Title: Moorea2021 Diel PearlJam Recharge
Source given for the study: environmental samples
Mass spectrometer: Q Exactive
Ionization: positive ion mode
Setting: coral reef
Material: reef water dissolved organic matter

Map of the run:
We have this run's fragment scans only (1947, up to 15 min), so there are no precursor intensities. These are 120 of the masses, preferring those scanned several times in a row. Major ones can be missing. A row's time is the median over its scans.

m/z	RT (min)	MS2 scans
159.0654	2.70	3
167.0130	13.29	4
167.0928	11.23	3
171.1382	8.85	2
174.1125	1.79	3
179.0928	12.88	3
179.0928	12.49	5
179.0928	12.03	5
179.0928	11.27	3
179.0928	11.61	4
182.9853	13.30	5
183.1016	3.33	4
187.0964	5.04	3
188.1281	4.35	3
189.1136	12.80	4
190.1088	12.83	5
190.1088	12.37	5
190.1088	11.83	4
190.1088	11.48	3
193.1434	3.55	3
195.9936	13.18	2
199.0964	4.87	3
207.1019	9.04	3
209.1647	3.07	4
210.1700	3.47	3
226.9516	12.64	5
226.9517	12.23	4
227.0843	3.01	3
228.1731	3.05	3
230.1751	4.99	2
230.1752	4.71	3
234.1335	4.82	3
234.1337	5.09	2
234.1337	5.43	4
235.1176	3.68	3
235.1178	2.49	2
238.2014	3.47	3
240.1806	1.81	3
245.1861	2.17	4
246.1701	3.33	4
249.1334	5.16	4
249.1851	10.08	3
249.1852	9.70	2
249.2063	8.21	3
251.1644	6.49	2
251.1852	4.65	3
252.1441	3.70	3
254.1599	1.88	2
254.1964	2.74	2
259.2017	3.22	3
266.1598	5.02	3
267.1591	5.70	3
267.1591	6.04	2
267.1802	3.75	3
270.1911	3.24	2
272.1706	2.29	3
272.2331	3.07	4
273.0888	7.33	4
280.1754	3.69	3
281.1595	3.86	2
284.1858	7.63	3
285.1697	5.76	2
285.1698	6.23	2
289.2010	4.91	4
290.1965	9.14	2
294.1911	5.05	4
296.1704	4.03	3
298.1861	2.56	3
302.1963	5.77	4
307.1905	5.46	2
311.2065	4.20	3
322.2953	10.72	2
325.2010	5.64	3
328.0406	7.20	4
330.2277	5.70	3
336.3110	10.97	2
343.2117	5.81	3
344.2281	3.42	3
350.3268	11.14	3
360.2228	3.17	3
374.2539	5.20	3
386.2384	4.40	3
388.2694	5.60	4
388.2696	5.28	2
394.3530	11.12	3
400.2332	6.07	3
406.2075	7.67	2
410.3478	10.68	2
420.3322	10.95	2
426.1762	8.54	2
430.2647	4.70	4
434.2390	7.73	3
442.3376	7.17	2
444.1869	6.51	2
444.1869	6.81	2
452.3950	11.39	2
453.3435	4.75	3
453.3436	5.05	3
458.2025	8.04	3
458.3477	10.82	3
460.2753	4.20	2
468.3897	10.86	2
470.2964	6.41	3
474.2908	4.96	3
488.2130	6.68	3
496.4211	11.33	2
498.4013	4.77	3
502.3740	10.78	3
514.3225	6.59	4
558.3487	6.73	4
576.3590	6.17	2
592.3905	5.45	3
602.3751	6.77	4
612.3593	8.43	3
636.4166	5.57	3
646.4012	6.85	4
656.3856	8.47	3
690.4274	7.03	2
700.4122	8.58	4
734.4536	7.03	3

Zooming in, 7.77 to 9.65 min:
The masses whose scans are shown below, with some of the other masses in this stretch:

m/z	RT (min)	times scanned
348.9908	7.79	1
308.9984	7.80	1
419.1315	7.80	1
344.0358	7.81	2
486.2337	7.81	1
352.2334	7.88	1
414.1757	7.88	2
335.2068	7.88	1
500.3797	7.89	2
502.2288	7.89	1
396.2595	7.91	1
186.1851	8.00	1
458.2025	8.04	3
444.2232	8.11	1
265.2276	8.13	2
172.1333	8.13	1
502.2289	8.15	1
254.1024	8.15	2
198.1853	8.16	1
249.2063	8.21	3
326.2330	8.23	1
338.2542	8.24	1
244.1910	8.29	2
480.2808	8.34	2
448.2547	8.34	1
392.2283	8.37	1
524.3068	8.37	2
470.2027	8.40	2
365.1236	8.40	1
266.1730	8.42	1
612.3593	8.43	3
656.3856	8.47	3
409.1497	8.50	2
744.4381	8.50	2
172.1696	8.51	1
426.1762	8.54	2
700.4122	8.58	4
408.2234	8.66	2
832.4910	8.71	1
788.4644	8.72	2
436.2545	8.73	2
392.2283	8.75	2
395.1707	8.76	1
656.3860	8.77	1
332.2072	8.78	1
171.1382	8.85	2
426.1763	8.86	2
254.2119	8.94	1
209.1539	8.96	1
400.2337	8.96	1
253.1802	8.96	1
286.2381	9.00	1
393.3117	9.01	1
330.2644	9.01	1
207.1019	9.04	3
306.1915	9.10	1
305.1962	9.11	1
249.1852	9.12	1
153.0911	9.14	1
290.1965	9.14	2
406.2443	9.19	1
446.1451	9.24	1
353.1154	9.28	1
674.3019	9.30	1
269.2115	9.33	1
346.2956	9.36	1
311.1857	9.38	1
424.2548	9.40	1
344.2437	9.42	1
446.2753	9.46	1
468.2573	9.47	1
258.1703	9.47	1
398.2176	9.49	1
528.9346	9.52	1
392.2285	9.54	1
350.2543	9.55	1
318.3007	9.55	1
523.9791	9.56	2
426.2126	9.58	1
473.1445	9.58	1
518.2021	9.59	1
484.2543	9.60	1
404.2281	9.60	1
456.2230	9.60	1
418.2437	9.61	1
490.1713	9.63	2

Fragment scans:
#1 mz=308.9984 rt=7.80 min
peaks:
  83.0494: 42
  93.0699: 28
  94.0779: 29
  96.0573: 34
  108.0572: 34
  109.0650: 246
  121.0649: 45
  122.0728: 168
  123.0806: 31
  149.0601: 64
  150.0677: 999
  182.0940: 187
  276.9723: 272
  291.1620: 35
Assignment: Candidate ion formulas, none certain: C11H10BrN4O2+ 0.27; C14H10ClO4S+ 0.10. Neutral losses: CH4O to 276.9723.

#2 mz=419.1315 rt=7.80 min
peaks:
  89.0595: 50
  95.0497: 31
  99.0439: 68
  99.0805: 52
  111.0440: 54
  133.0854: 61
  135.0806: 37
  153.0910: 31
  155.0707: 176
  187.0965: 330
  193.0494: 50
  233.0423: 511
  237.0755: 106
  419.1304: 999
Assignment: C19H24NaO9+; most likely C19H24O9 as [M+Na]+. No structure assigned. Class: Carboxylic acids and derivatives. Another ion of the same compound would help confirm this.
Peak formulas, by exact mass: 89.0595 = C4H9O2+ | 95.0497 = C6H7O+ | 99.0439 = C5H7O2+ | 99.0805 = C6H11O+ | 111.0440 = C6H7O2+ | 133.0854 = C6H13O3+ | 135.0806 = C9H11O+ | 153.0910 = C9H13O2+ | 155.0707 = C8H11O3+ | 187.0965 = C9H15O4+ | 193.0494 = C10H9O4+ | 233.0423 = C10H10NaO5+ (loss of C9H14O4) | 237.0755 = C12H13O5+ (loss of C7H11NaO4) | 419.1304 = C19H24NaO9+ (precursor)

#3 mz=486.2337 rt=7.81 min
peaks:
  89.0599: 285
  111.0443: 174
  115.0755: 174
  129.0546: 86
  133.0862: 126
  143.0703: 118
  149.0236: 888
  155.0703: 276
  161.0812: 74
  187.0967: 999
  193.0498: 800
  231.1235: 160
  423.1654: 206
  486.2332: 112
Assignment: C23H36NO10+; most likely C23H32O10 as [M+NH4]+. No structure assigned.
Peak formulas, by exact mass: 89.0599 = C4H9O2+ | 111.0443 = C6H7O2+ | 115.0755 = C6H11O2+ | 129.0546 = C6H9O3+ | 133.0862 = C6H13O3+ | 143.0703 = C7H11O3+ | 149.0236 = C8H5O3+ | 155.0703 = C8H11O3+ | 161.0812 = C7H13O4+ | 187.0967 = C9H15O4+ | 193.0498 = C10H9O4+ | 231.1235 = C11H19O5+ | 423.1654 = C21H27O9+ | 486.2332 = C23H36NO10+ (precursor)

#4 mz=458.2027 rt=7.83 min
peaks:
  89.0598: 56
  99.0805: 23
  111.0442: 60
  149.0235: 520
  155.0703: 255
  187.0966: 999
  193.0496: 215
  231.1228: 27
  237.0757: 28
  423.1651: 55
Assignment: C21H32NO10+; most likely C21H28O10 as [M+NH4]+. No structure assigned. Class: Carboxylic acids and derivatives.
Peak formulas, by exact mass: 89.0598 = C4H9O2+ | 111.0442 = C6H7O2+ | 149.0235 = C8H5O3+ | 155.0703 = C8H11O3+ | 187.0966 = C9H15O4+ | 193.0496 = C10H9O4+ | 423.1651 = C21H27O9+ (loss of H2O + NH3)

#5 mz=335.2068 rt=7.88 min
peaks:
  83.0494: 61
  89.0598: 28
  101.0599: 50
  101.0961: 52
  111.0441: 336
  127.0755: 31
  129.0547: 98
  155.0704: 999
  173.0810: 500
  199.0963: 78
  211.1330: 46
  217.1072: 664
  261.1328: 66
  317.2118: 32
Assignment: C16H31O7+; most likely C16H30O7 as [M+H]+. No structure assigned. Class: Fatty Acyls.
Peak formulas, by exact mass: 83.0494 = C5H7O+ | 101.0599 = C5H9O2+ | 101.0961 = C6H13O+ | 111.0441 = C6H7O2+ | 129.0547 = C6H9O3+ | 155.0704 = C8H11O3+ | 173.0810 = C8H13O4+ (loss of C8H18O3) | 217.1072 = C10H17O5+ (loss of C6H14O2) | 261.1328 = C12H21O6+ (loss of C4H10O)

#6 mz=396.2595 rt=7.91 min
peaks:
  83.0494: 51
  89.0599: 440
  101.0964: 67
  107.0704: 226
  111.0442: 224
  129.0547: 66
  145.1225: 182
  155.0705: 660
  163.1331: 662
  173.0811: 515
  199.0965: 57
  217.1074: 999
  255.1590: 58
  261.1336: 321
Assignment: C18H38NO8+; most likely C18H34O8 as [M+NH4]+. No structure assigned.
Chance of each structure for C18H34O8 [M+NH4]+: CCCCOCCOCCOC(=O)CCCCC(=O)OCCOCCO (in silico), p=0.19 | other, p=0.81
Peak formulas, by exact mass: 83.0494 = C5H7O+ | 89.0599 = C4H9O2+ | 101.0964 = C6H13O+ | 107.0704 = C4H11O3+ | 111.0442 = C6H7O2+ | 129.0547 = C6H9O3+ | 145.1225 = C8H17O2+ | 155.0705 = C8H11O3+ | 163.1331 = C8H19O3+ | 173.0811 = C8H13O4+ | 199.0965 = C10H15O4+ | 217.1074 = C10H17O5+

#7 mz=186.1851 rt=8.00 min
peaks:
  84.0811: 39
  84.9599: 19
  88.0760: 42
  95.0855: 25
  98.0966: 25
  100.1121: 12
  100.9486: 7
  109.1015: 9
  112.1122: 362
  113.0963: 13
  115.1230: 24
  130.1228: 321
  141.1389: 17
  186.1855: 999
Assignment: C11H24NO+; most likely C11H23NO as [M+H]+. No structure assigned.
Peak formulas, by exact mass: 84.0811 = C5H10N+ (loss of C6H14O) | 88.0760 = C4H10NO+ (loss of C7H14) | 95.0855 = C7H11+ | 98.0966 = C6H12N+ (loss of C5H12O) | 112.1122 = C7H14N+ (loss of C4H10O) | 130.1228 = C7H16NO+ (loss of C4H8) | 186.1855 = C11H24NO+ (precursor)

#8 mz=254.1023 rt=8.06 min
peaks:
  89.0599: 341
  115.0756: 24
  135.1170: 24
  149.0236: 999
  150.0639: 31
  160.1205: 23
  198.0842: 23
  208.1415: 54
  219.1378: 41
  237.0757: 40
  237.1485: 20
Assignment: Composition C12H16NO5+; not identified further.
Chance of each structure for C12H12O5 [M+NH4]+: O=C1OCCOCCOC(=O)c2ccccc21, p=0.23 | other, p=0.77
Peak formulas, by exact mass: 89.0599 = C4H9O2+ (loss of C8H7NO3) | 149.0236 = C8H5O3+ (loss of C4H11NO2)

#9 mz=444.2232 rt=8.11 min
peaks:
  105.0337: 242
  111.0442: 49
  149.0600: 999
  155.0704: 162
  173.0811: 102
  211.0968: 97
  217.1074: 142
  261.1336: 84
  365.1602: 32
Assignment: C21H34NO9+; most likely C21H30O9 as [M+NH4]+. No structure assigned.
Chance of each structure for C21H30O9 [M+NH4]+: O=C(CCCCC(=O)OCCOCCOC(=O)c1ccccc1)OCCOCCO (in silico), p=0.13 | O=C(O)CCCCC(=O)OCCOCCOCCOCCOC(=O)c1ccccc1, p=0.08 | other, p=0.79
Peak formulas, by exact mass: 105.0337 = C7H5O+ | 111.0442 = C6H7O2+ | 149.0600 = C9H9O2+ | 155.0704 = C8H11O3+ | 173.0811 = C8H13O4+ | 211.0968 = C11H15O4+ | 217.1074 = C10H17O5+ | 261.1336 = C12H21O6+ (loss of C9H13NO3)

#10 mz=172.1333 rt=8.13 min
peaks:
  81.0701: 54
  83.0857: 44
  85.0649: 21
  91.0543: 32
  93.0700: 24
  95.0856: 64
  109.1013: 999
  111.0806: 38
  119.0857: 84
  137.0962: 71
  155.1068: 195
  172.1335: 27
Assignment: Composition C9H18NO2+; not identified further.
Peak formulas, by exact mass: 81.0701 = C6H9+ (loss of C3H9NO2) | 83.0857 = C6H11+ (loss of C3H7NO2) | 95.0856 = C7H11+ (loss of C2H7NO2) | 109.1013 = C8H13+ (loss of CH5NO2) | 119.0857 = C9H11+ (loss of 2 H2O + NH3) | 137.0962 = C9H13O+ (loss of H2O + NH3) | 155.1068 = C9H15O2+ (loss of NH3) | 172.1335 = C9H18NO2+ (precursor)

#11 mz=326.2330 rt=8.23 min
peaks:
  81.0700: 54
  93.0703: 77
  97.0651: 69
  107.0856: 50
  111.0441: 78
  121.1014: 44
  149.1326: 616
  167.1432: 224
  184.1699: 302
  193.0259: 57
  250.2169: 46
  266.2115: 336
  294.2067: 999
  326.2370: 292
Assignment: Composition C18H32NO4+; not identified further.
Peak formulas, by exact mass: 81.0700 = C6H9+ | 93.0703 = C7H9+ | 97.0651 = C6H9O+ | 107.0856 = C8H11+ | 111.0441 = C6H7O2+ | 121.1014 = C9H13+ | 149.1326 = C11H17+ (loss of C7H15NO4) | 167.1432 = C11H19O+ (loss of C7H13NO3) | 184.1699 = C11H22NO+ (loss of C7H10O3) | 250.2169 = C16H28NO+ (loss of C2H4O3) | 266.2115 = C16H28NO2+ (loss of C2H4O2) | 294.2067 = C17H28NO3+ (loss of CH4O)

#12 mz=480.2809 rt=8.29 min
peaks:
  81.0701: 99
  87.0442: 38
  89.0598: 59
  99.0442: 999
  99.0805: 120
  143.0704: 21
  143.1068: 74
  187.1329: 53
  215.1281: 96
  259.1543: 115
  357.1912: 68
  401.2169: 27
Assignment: C22H42NO10+; most likely C22H38O10 as [M+NH4]+. No structure assigned.
Peak formulas, by exact mass: 81.0701 = C6H9+ | 89.0598 = C4H9O2+ | 99.0442 = C5H7O2+ | 99.0805 = C6H11O+ | 143.1068 = C8H15O2+ | 187.1329 = C10H19O3+ | 215.1281 = C11H19O4+ | 259.1543 = C13H23O5+

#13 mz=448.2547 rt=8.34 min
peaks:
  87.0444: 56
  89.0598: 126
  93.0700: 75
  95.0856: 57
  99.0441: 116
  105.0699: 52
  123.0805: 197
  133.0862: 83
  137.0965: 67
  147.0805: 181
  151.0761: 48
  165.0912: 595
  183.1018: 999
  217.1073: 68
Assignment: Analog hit: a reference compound | CC1=C(COC2OC(CO)C(O)C(O)C2O)C(C(CO)C(=O)O)CC1 | [M+NH4]+ | delta +68.0626 | +C5H8. Ion C21H38NO9+, neutral C21H34O9. Treat the relationship as a lead only.
Peak formulas, by exact mass: 93.0700 = C7H9+ | 95.0856 = C7H11+ | 105.0699 = C8H9+ | 123.0805 = C8H11O+ | 137.0965 = C9H13O+ | 147.0805 = C10H11O+ | 165.0912 = C10H13O2+ | 183.1018 = C10H15O3+

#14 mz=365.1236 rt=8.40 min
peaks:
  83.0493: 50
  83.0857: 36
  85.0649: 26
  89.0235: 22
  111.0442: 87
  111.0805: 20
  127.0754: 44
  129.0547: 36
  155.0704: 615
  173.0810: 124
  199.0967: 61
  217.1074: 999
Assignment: Ion formula probably C18H21O8+.
Peak formulas, by exact mass: 83.0493 = C5H7O+ | 111.0442 = C6H7O2+ | 127.0754 = C7H11O2+ | 155.0704 = C8H11O3+ | 173.0810 = C8H13O4+ (loss of C10H8O4) | 199.0967 = C10H15O4+ (loss of C8H6O4) | 217.1074 = C10H17O5+ (loss of C8H4O3)

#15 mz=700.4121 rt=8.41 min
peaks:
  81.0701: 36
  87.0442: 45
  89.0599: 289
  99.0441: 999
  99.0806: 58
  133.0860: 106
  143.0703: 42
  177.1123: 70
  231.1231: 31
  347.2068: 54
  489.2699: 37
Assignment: C32H62NO15+; most likely C32H58O15 as [M+NH4]+. No structure assigned.
Peak formulas, by exact mass: 87.0442 = C4H7O2+ | 89.0599 = C4H9O2+ | 99.0441 = C5H7O2+ | 99.0806 = C6H11O+ | 133.0860 = C6H13O3+ | 143.0703 = C7H11O3+ | 177.1123 = C8H17O4+ | 347.2068 = C17H31O7+

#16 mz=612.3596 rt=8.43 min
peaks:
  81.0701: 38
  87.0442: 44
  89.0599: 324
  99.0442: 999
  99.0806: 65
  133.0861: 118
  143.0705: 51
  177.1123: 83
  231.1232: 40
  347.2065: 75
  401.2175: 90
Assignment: C28H54NO13+; most likely C28H50O13 as [M+NH4]+. No structure assigned.
Peak formulas, by exact mass: 87.0442 = C4H7O2+ | 89.0599 = C4H9O2+ | 99.0442 = C5H7O2+ | 99.0806 = C6H11O+ | 133.0861 = C6H13O3+ | 143.0705 = C7H11O3+ | 177.1123 = C8H17O4+ | 347.2065 = C17H31O7+

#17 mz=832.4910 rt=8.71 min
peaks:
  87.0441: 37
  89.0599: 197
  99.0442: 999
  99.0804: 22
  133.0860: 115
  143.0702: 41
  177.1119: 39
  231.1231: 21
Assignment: C38H74NO18+; most likely C38H70O18 as [M+NH4]+. No structure assigned.
Peak formulas, by exact mass: 89.0599 = C4H9O2+ | 99.0442 = C5H7O2+ | 133.0860 = C6H13O3+ | 143.0702 = C7H11O3+

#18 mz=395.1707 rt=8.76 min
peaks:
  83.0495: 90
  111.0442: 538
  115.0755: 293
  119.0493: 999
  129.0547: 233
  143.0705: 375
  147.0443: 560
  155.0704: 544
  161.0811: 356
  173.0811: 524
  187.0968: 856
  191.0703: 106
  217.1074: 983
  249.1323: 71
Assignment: Ion formula probably C20H27O8+.
Peak formulas, by exact mass: 83.0495 = C5H7O+ | 111.0442 = C6H7O2+ | 115.0755 = C6H11O2+ | 119.0493 = C8H7O+ | 129.0547 = C6H9O3+ | 143.0705 = C7H11O3+ | 147.0443 = C9H7O2+ | 155.0704 = C8H11O3+ | 161.0811 = C7H13O4+ | 173.0811 = C8H13O4+ | 187.0968 = C9H15O4+ | 191.0703 = C11H11O3+ | 217.1074 = C10H17O5+ (loss of C10H10O3)

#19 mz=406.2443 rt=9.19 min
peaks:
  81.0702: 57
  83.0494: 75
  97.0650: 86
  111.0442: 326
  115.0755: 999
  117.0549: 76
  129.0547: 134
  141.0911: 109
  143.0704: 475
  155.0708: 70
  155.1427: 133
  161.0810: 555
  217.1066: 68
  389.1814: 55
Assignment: Ion formula probably C19H36NO8+.
Peak formulas, by exact mass: 81.0702 = C6H9+ | 83.0494 = C5H7O+ | 97.0650 = C6H9O+ | 111.0442 = C6H7O2+ | 115.0755 = C6H11O2+ | 117.0549 = C5H9O3+ | 129.0547 = C6H9O3+ | 141.0911 = C8H13O2+ | 143.0704 = C7H11O3+ | 155.0708 = C8H11O3+ | 155.1427 = C10H19O+ | 161.0810 = C7H13O4+ | 217.1066 = C10H17O5+ (loss of C9H19NO3)

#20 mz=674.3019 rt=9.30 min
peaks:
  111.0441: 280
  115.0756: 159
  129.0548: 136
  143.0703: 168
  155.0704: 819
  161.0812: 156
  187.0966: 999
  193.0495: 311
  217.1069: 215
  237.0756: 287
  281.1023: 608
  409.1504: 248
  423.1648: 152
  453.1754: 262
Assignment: Ion formula probably C31H48NO15+.
Peak formulas, by exact mass: 111.0441 = C6H7O2+ | 115.0756 = C6H11O2+ | 129.0548 = C6H9O3+ | 143.0703 = C7H11O3+ | 155.0704 = C8H11O3+ | 161.0812 = C7H13O4+ | 187.0966 = C9H15O4+ | 193.0495 = C10H9O4+ | 217.1069 = C10H17O5+ | 237.0756 = C12H13O5+ | 281.1023 = C14H17O6+ | 409.1504 = C20H25O9+ | 423.1648 = C21H27O9+ | 453.1754 = C22H29O10+

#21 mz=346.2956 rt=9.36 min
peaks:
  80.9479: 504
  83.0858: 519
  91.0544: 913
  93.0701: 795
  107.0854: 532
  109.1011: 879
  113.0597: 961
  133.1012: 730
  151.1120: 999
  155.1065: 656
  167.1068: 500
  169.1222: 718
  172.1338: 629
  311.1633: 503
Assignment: Candidate ion formulas, none certain: C19H40NO4+ 0.55. Assuming C19H40NO4+: fragment formulas: 172.1338 C9H18NO2+, 169.1222 C10H17O2+, 167.1068 C10H15O2+, 155.1065 C9H15O2+, 151.1120 C10H15O+, 133.1012 C10H13+, 113.0597 C6H9O2+, 109.1011 C8H13+, 107.0854 C8H11+, 93.0701 C7H9+, 91.0544 C7H7+, 83.0858 C6H11+.

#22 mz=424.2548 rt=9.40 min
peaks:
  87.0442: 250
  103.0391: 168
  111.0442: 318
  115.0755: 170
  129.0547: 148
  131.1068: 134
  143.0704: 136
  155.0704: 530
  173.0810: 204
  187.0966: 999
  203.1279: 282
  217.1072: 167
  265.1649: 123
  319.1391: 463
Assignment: Ion formula probably C19H38NO9+.
Peak formulas, by exact mass: 87.0442 = C4H7O2+ | 103.0391 = C4H7O3+ | 111.0442 = C6H7O2+ | 115.0755 = C6H11O2+ | 129.0547 = C6H9O3+ | 131.1068 = C7H15O2+ | 143.0704 = C7H11O3+ | 155.0704 = C8H11O3+ | 173.0810 = C8H13O4+ | 187.0966 = C9H15O4+ | 203.1279 = C10H19O4+ | 217.1072 = C10H17O5+ | 265.1649 = C12H25O6+ (loss of C7H13NO3)

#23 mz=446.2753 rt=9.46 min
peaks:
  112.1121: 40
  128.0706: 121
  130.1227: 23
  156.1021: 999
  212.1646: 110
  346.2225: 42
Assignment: Ion formula probably C22H40NO8+. This scan alone may not settle the call.
Peak formulas, by exact mass: 156.1021 = C8H14NO2+ | 212.1646 = C12H22NO2+ | 346.2225 = C17H32NO6+ (loss of C5H8O2)

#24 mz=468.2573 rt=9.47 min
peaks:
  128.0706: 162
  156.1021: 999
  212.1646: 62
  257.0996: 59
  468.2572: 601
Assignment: Ion formula probably C22H39NNaO8+. Another ion of the same compound would help confirm this.
Peak formulas, by exact mass: 128.0706 = C6H10NO2+ | 156.1021 = C8H14NO2+ | 212.1646 = C12H22NO2+ | 257.0996 = C10H18NaO6+ | 468.2572 = C22H39NNaO8+ (precursor)

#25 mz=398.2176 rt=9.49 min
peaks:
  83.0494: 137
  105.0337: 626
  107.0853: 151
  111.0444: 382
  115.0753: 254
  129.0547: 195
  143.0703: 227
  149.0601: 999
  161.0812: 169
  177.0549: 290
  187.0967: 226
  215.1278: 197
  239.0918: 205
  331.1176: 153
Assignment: C20H32NO7+; most likely C20H28O7 as [M+NH4]+. No structure assigned. Class: Benzene and substituted derivatives. This scan alone may not settle the call.
Chance of each structure for C20H28O7 [M+NH4]+: O=C(O)CCCCCCCC(=O)OCCOCCOC(=O)c1ccccc1 (in silico), p=0.13 | other, p=0.87
Peak formulas, by exact mass: 83.0494 = C5H7O+ | 105.0337 = C7H5O+ | 107.0853 = C8H11+ | 111.0444 = C6H7O2+ | 115.0753 = C6H11O2+ | 129.0547 = C6H9O3+ | 143.0703 = C7H11O3+ | 149.0601 = C9H9O2+ | 161.0812 = C7H13O4+ | 177.0549 = C10H9O3+ | 187.0967 = C9H15O4+ | 215.1278 = C11H19O4+ (loss of C9H13NO3) | 239.0918 = C12H15O5+ (loss of C8H17NO2)

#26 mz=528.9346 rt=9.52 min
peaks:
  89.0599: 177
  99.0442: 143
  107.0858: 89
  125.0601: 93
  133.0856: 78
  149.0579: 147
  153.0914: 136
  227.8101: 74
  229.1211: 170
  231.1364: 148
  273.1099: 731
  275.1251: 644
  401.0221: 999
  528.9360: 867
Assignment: By mass alone: 125.0601 C7H9O2+, 107.0858 C8H11+, 99.0442 C5H7O2+, 89.0599 C4H9O2+. Often a marker: 89.0599 (polyethylene glycol unit); isomers are possible.

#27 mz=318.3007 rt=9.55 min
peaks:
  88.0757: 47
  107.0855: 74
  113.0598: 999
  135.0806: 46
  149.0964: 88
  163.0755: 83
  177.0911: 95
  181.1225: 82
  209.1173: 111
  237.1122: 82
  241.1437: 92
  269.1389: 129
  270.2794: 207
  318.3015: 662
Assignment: Ion formula probably C18H40NO3+.
Peak formulas, by exact mass: 88.0757 = C4H10NO+ | 107.0855 = C8H11+ | 113.0598 = C6H9O2+ | 270.2794 = C17H36NO+ (loss of CH4O2) | 318.3015 = C18H40NO3+ (precursor)

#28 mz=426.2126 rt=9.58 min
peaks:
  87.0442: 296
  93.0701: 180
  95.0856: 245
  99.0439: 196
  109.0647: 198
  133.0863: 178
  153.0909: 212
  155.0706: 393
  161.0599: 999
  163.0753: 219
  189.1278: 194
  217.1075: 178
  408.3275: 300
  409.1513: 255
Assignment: C21H32NO8+; most likely C21H28O8 as [M+NH4]+. No structure assigned.
Peak formulas, by exact mass: 87.0442 = C4H7O2+ | 93.0701 = C7H9+ | 95.0856 = C7H11+ | 99.0439 = C5H7O2+ | 109.0647 = C7H9O+ | 133.0863 = C6H13O3+ | 153.0909 = C9H13O2+ | 155.0706 = C8H11O3+ | 161.0599 = C10H9O2+ | 163.0753 = C10H11O2+ | 189.1278 = C13H17O+ | 217.1075 = C10H17O5+

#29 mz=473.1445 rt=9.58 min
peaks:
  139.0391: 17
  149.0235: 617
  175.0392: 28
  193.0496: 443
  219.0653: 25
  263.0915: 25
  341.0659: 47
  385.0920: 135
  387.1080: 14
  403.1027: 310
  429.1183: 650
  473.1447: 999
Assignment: Composition C24H25O10+; not identified further.
Peak formulas, by exact mass: 149.0235 = C8H5O3+ | 175.0392 = C10H7O3+ | 193.0496 = C10H9O4+ | 341.0659 = C18H13O7+ (loss of C6H12O3) | 385.0920 = C20H17O8+ (loss of C4H8O2) | 403.1027 = C20H19O9+ (loss of C4H6O) | 429.1183 = C22H21O9+ (loss of C2H4O) | 473.1447 = C24H25O10+ (precursor)

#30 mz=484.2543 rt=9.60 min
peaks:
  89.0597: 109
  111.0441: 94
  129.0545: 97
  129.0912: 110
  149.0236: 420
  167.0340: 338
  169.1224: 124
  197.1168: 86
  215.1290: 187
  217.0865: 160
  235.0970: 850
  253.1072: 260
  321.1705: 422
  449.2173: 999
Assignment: C24H38NO9+; most likely C24H34O9 as [M+NH4]+. No structure assigned. Class: Carboxylic acids and derivatives.
Peak formulas, by exact mass: 89.0597 = C4H9O2+ | 111.0441 = C6H7O2+ | 129.0545 = C6H9O3+ | 129.0912 = C7H13O2+ | 149.0236 = C8H5O3+ | 167.0340 = C8H7O4+ | 169.1224 = C10H17O2+ | 197.1168 = C11H17O3+ | 215.1290 = C11H19O4+ | 217.0865 = C13H13O3+ | 235.0970 = C13H15O4+ | 253.1072 = C13H17O5+ | 321.1705 = C18H25O5+ (loss of C6H13NO4) | 449.2173 = C24H33O8+ (loss of H2O + NH3)

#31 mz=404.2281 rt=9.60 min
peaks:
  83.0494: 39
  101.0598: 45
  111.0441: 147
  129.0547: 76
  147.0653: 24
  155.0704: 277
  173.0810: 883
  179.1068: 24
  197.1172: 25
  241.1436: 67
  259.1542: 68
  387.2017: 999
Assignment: C19H34NO8+; most likely C19H30O8 as [M+NH4]+. No structure assigned.
Chance of each structure for C19H30O8 [M+NH4]+: CC1(C)COC(=O)CCCCC(=O)OCCOC(=O)CCCCC(=O)OC1, p=0.43 | other, p=0.57
Peak formulas, by exact mass: 101.0598 = C5H9O2+ | 111.0441 = C6H7O2+ | 129.0547 = C6H9O3+ | 155.0704 = C8H11O3+ | 173.0810 = C8H13O4+ | 241.1436 = C13H21O4+ (loss of C6H13NO4) | 259.1542 = C13H23O5+ (loss of C6H11NO3) | 387.2017 = C19H31O8+ (loss of NH3)

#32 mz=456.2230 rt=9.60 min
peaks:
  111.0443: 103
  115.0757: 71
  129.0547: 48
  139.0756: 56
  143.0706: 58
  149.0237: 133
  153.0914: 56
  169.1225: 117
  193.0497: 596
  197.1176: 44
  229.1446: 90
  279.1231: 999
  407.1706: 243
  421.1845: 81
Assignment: C22H34NO9+; most likely C22H30O9 as [M+NH4]+. No structure assigned.
Peak formulas, by exact mass: 111.0443 = C6H7O2+ | 115.0757 = C6H11O2+ | 129.0547 = C6H9O3+ | 139.0756 = C8H11O2+ | 143.0706 = C7H11O3+ | 149.0237 = C8H5O3+ | 153.0914 = C9H13O2+ | 169.1225 = C10H17O2+ | 193.0497 = C10H9O4+ | 197.1176 = C11H17O3+ | 229.1446 = C12H21O4+ | 279.1231 = C15H19O5+ (loss of C7H15NO4) | 407.1706 = C21H27O8+ | 421.1845 = C22H29O8+ (loss of H2O + NH3)

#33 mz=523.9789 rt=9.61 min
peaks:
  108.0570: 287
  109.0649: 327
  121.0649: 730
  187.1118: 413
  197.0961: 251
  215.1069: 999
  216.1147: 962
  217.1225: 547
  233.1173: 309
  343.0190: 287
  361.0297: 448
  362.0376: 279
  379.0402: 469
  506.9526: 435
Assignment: Candidate ion formulas, none certain: C16H19BrN3O8S2+ 0.35. Neutral losses: NH3 to 506.9526. By mass alone: 121.0649 C8H9O+, 109.0649 C7H9O+.

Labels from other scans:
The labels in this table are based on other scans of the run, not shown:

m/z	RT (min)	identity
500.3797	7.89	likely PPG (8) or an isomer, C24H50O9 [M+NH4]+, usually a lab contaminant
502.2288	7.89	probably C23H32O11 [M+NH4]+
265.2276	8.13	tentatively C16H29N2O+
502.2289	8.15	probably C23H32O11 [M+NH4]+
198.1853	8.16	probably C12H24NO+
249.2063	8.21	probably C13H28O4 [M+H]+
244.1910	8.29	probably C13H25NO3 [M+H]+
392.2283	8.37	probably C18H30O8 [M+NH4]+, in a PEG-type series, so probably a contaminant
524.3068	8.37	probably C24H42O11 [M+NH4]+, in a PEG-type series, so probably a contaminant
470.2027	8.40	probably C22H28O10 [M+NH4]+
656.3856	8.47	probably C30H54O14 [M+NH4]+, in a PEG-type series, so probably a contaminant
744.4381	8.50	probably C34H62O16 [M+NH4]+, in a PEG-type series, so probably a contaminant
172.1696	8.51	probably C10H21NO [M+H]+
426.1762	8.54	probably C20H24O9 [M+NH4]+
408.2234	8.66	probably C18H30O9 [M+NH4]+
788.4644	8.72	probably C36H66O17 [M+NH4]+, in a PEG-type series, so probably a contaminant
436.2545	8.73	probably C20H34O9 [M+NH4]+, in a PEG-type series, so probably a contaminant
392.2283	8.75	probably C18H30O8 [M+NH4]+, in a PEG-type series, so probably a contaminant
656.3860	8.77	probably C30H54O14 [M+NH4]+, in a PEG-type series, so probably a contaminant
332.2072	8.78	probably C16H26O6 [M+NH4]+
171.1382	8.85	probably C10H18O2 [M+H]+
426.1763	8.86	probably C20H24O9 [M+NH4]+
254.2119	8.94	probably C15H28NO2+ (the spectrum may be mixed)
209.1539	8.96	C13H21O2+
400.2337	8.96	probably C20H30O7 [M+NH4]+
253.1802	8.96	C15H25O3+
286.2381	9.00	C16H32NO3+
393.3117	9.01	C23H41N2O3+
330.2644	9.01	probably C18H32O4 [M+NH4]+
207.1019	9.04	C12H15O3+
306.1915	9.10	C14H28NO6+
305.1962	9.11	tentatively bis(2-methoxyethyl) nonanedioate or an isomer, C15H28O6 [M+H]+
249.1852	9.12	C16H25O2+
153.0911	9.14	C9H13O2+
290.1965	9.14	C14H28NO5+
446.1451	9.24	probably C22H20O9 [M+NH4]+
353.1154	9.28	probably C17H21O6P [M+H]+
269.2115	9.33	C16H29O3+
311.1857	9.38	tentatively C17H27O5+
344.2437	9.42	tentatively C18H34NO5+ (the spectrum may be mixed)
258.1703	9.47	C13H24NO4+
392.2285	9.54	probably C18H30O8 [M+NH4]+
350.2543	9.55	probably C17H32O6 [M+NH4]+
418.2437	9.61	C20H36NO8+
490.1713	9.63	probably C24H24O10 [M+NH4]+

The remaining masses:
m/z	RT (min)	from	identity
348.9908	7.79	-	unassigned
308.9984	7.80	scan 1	unassigned
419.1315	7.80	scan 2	probably C19H24O9 [M+Na]+
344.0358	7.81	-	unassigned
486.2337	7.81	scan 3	probably C23H32O10 [M+NH4]+
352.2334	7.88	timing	probably [M+NH4]+ of the molecule that gives 335.2068 (C16H30O7)
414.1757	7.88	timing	probably [M+NH4]+ of the molecule that gives 419.1315 (C19H24O9)
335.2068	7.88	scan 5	probably C16H30O7 [M+H]+
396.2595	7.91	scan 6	probably C18H34O8 [M+NH4]+
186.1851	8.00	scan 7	probably C11H23NO [M+H]+
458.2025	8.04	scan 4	probably C21H28O10 [M+NH4]+
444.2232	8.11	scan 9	probably C21H30O9 [M+NH4]+
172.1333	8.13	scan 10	C9H18NO2+
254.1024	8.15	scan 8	C12H16NO5+
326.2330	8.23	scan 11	C18H32NO4+
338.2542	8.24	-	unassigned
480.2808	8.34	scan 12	probably C22H38O10 [M+NH4]+, in a PEG-type series, so probably a contaminant
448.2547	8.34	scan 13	probably C21H34O9 [M+NH4]+
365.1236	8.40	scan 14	tentatively C18H21O8+
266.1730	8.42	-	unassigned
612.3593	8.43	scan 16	probably C28H50O13 [M+NH4]+, in a PEG-type series, so probably a contaminant
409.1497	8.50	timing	probably [M+H]+ of the molecule that gives 426.1762 (C20H24O9)
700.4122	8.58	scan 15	probably C32H58O15 [M+NH4]+, in a PEG-type series, so probably a contaminant
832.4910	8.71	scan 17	probably C38H70O18 [M+NH4]+, in a PEG-type series, so probably a contaminant
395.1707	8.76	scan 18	tentatively C20H27O8+
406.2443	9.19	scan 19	tentatively C19H36NO8+
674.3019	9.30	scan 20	tentatively C31H48NO15+
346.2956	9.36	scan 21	unassigned
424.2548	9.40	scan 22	tentatively C19H38NO9+
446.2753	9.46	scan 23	tentatively C22H40NO8+
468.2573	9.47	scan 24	tentatively C22H39NNaO8+
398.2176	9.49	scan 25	probably C20H28O7 [M+NH4]+
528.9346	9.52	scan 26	unassigned
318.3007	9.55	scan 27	tentatively C18H40NO3+
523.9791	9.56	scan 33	unassigned
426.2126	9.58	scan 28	probably C21H28O8 [M+NH4]+
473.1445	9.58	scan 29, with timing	probably [M+H]+ of the molecule that gives 490.1713 (C24H24O10)
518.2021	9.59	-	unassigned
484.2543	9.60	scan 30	probably C24H34O9 [M+NH4]+
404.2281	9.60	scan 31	probably C19H30O8 [M+NH4]+
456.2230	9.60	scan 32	probably C22H30O9 [M+NH4]+

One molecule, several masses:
- At 7.80 min, 2 masses probably come from one molecule, C19H24O9: 419.1315 [M+Na]+ and 414.1757 [M+NH4]+.
- At 7.88 min, 2 masses probably come from one molecule, C16H30O7: 335.2068 [M+H]+ and 352.2334 [M+NH4]+.
- At 8.54 min, 2 masses probably come from one molecule, C20H24O9: 426.1762 [M+NH4]+ and 409.1497 [M+H]+.
- At 9.63 min, 2 masses probably come from one molecule, C24H24O10: 490.1713 [M+NH4]+ and 473.1445 [M+H]+.